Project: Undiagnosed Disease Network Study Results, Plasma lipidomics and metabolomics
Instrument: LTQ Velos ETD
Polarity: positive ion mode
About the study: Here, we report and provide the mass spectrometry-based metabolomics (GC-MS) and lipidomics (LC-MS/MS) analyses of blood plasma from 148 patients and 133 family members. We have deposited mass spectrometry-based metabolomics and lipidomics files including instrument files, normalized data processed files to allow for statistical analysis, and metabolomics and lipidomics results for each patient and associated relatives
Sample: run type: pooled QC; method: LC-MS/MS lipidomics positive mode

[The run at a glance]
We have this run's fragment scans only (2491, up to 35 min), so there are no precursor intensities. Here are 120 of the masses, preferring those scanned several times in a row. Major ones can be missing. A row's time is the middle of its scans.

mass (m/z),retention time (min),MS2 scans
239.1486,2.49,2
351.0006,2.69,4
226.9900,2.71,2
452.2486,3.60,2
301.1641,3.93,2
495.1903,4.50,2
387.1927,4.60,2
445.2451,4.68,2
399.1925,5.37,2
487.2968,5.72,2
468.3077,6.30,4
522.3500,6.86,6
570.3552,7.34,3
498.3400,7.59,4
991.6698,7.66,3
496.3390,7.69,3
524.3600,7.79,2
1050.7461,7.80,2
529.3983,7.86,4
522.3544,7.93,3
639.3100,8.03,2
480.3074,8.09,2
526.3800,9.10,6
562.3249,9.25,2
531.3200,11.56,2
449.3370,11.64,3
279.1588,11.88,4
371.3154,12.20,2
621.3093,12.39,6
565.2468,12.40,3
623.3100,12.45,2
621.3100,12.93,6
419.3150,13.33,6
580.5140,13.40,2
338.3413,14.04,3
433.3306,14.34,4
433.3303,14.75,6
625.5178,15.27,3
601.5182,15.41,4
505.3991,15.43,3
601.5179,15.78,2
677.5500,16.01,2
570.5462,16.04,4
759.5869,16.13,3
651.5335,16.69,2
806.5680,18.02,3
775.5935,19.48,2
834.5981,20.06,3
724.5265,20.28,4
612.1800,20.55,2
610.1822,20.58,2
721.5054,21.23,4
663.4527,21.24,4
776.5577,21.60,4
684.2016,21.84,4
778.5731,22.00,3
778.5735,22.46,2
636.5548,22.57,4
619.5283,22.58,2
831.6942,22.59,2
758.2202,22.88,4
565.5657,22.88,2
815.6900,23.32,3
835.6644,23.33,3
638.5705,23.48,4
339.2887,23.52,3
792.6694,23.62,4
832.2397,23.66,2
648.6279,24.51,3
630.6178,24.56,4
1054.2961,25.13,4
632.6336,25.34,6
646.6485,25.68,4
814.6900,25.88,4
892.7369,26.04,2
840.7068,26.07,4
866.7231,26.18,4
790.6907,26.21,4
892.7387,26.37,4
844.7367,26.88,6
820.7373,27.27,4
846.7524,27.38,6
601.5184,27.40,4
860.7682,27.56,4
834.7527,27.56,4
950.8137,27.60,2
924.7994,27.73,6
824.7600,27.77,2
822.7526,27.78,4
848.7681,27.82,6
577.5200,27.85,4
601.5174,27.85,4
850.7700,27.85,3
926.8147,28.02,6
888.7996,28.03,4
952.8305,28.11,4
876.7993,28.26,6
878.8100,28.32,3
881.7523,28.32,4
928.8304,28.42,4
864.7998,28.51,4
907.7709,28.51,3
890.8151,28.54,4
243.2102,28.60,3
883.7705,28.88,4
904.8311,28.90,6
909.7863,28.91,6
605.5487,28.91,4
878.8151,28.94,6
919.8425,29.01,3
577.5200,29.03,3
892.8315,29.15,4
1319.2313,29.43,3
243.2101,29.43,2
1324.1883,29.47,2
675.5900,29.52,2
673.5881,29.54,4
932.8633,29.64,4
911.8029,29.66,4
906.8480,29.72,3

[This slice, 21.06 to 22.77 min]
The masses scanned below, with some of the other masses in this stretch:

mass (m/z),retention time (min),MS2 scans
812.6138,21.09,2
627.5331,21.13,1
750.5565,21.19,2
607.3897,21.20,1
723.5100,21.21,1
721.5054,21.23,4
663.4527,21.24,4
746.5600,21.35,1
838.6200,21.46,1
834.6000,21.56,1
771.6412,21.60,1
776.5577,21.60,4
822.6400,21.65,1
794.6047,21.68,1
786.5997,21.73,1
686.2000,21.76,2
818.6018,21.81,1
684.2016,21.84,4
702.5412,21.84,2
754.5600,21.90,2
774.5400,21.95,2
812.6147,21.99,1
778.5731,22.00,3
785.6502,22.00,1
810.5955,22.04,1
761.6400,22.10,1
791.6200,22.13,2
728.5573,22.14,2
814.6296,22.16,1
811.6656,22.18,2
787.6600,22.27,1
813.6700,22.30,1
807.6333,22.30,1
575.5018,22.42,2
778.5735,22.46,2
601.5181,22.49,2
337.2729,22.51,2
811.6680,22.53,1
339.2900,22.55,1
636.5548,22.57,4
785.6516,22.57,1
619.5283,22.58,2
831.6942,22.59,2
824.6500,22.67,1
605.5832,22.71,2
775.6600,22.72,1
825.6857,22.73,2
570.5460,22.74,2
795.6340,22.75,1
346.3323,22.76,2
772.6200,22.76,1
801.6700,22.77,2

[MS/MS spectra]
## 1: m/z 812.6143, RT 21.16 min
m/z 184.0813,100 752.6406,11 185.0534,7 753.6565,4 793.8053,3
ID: Tentative composition C46H87NO8P+. This scan alone may not settle the call.

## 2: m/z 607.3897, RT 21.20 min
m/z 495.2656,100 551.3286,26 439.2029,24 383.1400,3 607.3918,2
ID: Likely formula C38H55O4P ([M+H]+, ion C38H56O4P+). Estimated probability 0.88. Likely class: Organic phosphoric acids and derivatives.
Annotated peaks:
- 607.3918 C38H56O4P+ precursor
- 551.3286 C34H48O4P+ loss of C4H8
- 495.2656 C30H40O4P+
- 439.2029 C26H32O4P+
Ranked candidates for C38H55O4P [M+H]+:
- CC(C)(C)c1ccc(OP(=O)(Oc2ccc(C(C)(C)C)cc2C(C)(C)C)Oc2ccc(C(C)(C)C)cc2C(C)(C)C)cc1 (in silico) 0.16
- (2-tert-butylphenyl) bis(2,4-ditert-butylphenyl) phosphate, CC(C)(C)c1ccc(OP(=O)(Oc2ccccc2C(C)(C)C)Oc2ccc(C(C)(C)C)cc2C(C)(C)C)c(C(C)(C)C)c1 0.04
- none of these 0.80

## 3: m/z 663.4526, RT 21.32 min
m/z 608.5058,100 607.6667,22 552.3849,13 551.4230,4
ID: Ion formula C42H64O4P+; adduct and structure open. This scan alone may not settle the call. Some main peaks are unassigned, so the spectrum may be mixed.

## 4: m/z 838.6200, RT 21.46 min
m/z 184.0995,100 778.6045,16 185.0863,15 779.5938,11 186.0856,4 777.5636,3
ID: Tentative composition C48H87NO8P+. The selected precursor is its M+2 isotope peak.

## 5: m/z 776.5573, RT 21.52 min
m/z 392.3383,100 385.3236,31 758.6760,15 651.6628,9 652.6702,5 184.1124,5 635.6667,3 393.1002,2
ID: Ion formula C45H79NO7P+; adduct and structure open. This scan alone may not settle the call.

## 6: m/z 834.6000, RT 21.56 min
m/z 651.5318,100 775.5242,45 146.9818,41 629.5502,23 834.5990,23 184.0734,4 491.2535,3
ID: Tentative composition C46H86NNaO8P+. Estimated probability 0.59.
Annotated peaks:
- 834.5990 C46H86NNaO8P+ precursor
- 775.5242 C43H77NaO8P+ loss of C3H9N
- 629.5502 C41H73O4+
- 146.9818 C2H5NaO4P+

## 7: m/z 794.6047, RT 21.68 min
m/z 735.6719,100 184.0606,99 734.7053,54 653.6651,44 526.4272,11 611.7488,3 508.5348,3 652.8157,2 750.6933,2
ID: Tentative composition C46H85NO7P+. Some main peaks are unassigned, so the spectrum may be mixed.

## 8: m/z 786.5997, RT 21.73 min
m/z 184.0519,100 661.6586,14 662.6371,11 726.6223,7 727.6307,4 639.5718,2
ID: Tentative composition C44H85NO8P+. Estimated probability 0.87.

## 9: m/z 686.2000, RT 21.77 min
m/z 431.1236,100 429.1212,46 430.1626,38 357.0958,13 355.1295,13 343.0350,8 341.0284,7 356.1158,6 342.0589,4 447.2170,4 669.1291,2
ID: Likely siloxane background ion. This scan alone may not settle the call. Estimated probability 0.93.

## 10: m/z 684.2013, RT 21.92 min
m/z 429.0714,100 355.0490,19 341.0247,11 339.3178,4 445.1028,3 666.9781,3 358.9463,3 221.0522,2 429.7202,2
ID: Likely siloxane background ion. This scan alone may not settle the call. Estimated probability 0.93.

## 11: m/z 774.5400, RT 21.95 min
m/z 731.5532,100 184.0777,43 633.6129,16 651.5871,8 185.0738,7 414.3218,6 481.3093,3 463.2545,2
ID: Tentative composition C43H78NNaO7P+. This scan alone may not settle the call. Some main peaks are unassigned, so the spectrum may be mixed.

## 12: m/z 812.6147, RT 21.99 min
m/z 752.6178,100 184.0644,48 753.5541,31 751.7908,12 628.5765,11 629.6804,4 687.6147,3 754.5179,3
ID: Tentative composition C46H87NO8P+. This scan alone may not settle the call.

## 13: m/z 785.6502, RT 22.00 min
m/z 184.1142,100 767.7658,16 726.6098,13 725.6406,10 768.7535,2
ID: Tentative composition C45H90N2O6P+.

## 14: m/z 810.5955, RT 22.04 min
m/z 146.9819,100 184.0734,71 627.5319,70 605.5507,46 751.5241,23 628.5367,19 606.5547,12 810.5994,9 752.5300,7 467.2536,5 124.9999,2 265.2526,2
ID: Tentative composition C44H86NNaO8P+. This scan alone may not settle the call. Estimated probability 0.87.
Annotated peaks:
- 810.5994 C44H86NNaO8P+ precursor
- 751.5241 C41H77NaO8P+ loss of C3H9N
- 605.5507 C39H73O4+
- 467.2536 C23H41NaO6P+
- 146.9819 C2H5NaO4P+

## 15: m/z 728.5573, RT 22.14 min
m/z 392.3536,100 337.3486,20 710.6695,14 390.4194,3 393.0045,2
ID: Tentative composition C41H79NO7P+.

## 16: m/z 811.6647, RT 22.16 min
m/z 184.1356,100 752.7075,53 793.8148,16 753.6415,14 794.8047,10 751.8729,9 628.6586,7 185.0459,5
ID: Ion formula C47H92N2O6P+; adduct and structure open. This scan alone may not settle the call. Some main peaks are unassigned, so the spectrum may be mixed.

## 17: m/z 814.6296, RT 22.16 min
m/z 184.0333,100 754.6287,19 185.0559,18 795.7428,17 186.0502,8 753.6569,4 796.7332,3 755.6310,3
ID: Tentative composition C46H89NO8P+.

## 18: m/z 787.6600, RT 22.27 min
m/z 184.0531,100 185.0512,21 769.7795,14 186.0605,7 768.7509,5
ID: Tentative composition C45H90N2O6P+. The selected precursor is its M+2 isotope peak.

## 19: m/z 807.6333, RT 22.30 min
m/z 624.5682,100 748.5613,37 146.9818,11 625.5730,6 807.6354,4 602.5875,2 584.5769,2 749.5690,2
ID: Tentatively the lipid SM 40:2;O2 (C45H89N2O6P, [M+Na]+). Estimated probability 0.51.
Annotated peaks:
- 807.6354 C45H89N2NaO6P+ precursor
- 748.5613 C42H80NNaO6P+ loss of C3H9N
- 624.5682 C40H75NNaO2+
- 146.9818 C2H5NaO4P+

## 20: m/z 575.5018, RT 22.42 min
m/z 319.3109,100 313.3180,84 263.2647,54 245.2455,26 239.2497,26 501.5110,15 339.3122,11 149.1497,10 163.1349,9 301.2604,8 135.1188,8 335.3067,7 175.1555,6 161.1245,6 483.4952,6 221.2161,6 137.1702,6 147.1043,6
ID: Tentative composition C37H67O4+. This scan alone may not settle the call.

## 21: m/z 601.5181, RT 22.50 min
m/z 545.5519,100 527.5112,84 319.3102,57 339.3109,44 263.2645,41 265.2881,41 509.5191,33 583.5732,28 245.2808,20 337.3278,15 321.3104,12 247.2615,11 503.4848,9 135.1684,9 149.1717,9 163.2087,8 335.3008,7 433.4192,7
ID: Tentative composition C39H69O4+. This scan alone may not settle the call.

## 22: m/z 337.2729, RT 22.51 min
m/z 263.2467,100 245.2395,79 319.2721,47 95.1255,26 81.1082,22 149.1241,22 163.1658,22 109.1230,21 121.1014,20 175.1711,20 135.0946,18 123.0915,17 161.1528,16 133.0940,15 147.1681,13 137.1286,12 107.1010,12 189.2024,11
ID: Tentative composition C21H37O3+. Some main peaks are unassigned, so the spectrum may be mixed.

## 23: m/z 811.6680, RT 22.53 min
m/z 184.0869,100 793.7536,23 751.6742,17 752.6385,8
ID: Tentative composition C47H92N2O6P+. This scan alone may not settle the call.

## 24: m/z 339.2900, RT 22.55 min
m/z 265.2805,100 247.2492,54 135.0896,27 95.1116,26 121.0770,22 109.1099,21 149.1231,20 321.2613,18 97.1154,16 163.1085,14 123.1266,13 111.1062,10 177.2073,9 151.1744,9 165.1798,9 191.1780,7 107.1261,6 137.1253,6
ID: Tentative composition C21H39O3+. This scan alone may not settle the call.

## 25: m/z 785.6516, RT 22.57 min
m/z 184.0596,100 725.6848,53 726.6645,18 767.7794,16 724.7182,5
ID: Tentative composition C45H90N2O6P+. This scan alone may not settle the call.

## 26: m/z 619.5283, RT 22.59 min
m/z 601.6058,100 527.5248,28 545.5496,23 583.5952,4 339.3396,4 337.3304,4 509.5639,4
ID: Likely inorganic or metal-containing ion. Estimated probability 0.80.

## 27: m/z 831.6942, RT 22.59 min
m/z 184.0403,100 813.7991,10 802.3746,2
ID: Tentative composition C47H96N2O7P+. Another ion of the same compound would help confirm this. Estimated probability 0.67.

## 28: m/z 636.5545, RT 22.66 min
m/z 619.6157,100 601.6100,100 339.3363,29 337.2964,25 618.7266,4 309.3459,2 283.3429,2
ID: Likely inorganic or metal-containing ion. Estimated probability 0.80.

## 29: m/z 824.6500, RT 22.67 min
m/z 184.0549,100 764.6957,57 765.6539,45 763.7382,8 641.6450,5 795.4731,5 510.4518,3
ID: Tentative composition C48H91NO7P+. This scan alone may not settle the call. Some main peaks are unassigned, so the spectrum may be mixed.

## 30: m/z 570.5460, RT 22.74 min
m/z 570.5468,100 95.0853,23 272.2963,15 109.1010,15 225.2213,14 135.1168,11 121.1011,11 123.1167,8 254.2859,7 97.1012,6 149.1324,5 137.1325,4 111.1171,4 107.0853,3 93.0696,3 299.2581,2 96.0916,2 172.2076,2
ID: Tentative composition C35H72NO4+. This scan alone may not settle the call. Estimated probability 0.71.
Annotated peaks:
- 570.5468 C35H72NO4+ precursor
- 299.2581 C18H35O3+
- 225.2213 C15H29O+
- 149.1324 C11H17+
- 137.1325 C10H17+
- 135.1168 C10H15+
- 123.1167 C9H15+
- 121.1011 C9H13+
- 111.1171 C8H15+
- 109.1010 C8H13+
- 107.0853 C8H11+
- 97.1012 C7H13+
- 95.0853 C7H11+
- 93.0696 C7H9+

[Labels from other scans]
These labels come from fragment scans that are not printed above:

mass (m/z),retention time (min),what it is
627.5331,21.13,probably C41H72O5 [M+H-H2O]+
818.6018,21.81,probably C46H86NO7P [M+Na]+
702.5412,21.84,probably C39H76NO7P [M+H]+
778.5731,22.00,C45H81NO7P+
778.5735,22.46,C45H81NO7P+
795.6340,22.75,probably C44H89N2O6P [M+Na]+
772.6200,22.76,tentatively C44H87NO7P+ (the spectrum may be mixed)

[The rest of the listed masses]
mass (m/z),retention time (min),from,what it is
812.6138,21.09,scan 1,tentatively C46H87NO8P+
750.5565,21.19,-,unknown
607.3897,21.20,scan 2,probably C38H55O4P [M+H]+
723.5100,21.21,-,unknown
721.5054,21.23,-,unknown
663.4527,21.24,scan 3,probably C42H64O4P+ (the spectrum may be mixed)
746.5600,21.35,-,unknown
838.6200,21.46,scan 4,perhaps an isotope peak of C48H87NO8P+
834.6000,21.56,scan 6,tentatively C46H86NNaO8P+
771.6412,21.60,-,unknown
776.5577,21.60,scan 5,probably C45H79NO7P+
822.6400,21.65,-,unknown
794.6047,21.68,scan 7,tentatively C46H85NO7P+ (the spectrum may be mixed)
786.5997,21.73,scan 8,tentatively C44H85NO8P+
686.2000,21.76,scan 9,probably a siloxane background ion
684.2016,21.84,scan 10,probably a siloxane background ion
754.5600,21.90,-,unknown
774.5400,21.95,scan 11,tentatively C43H78NNaO7P+ (the spectrum may be mixed)
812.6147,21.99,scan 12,tentatively C46H87NO8P+
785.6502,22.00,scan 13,tentatively C45H90N2O6P+
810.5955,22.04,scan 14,tentatively C44H86NNaO8P+
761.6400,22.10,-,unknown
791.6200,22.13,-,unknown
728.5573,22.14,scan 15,tentatively C41H79NO7P+
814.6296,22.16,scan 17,tentatively C46H89NO8P+
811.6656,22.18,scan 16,probably C47H92N2O6P+ (the spectrum may be mixed)
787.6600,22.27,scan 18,perhaps an isotope peak of C45H90N2O6P+
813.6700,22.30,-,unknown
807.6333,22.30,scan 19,"tentatively SM 40:2;O2, C45H89N2O6P [M+Na]+"
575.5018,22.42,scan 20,tentatively C37H67O4+
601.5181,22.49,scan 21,tentatively C39H69O4+
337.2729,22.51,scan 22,tentatively C21H37O3+ (the spectrum may be mixed)
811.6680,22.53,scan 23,tentatively C47H92N2O6P+
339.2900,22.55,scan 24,tentatively C21H39O3+
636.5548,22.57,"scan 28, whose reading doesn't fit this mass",unknown
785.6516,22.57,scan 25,tentatively C45H90N2O6P+
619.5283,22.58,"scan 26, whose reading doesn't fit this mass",unknown
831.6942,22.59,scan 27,tentatively C47H96N2O7P+
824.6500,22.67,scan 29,tentatively C48H91NO7P+ (the spectrum may be mixed)
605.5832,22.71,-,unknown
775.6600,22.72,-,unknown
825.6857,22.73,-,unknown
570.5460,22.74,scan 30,tentatively C35H72NO4+
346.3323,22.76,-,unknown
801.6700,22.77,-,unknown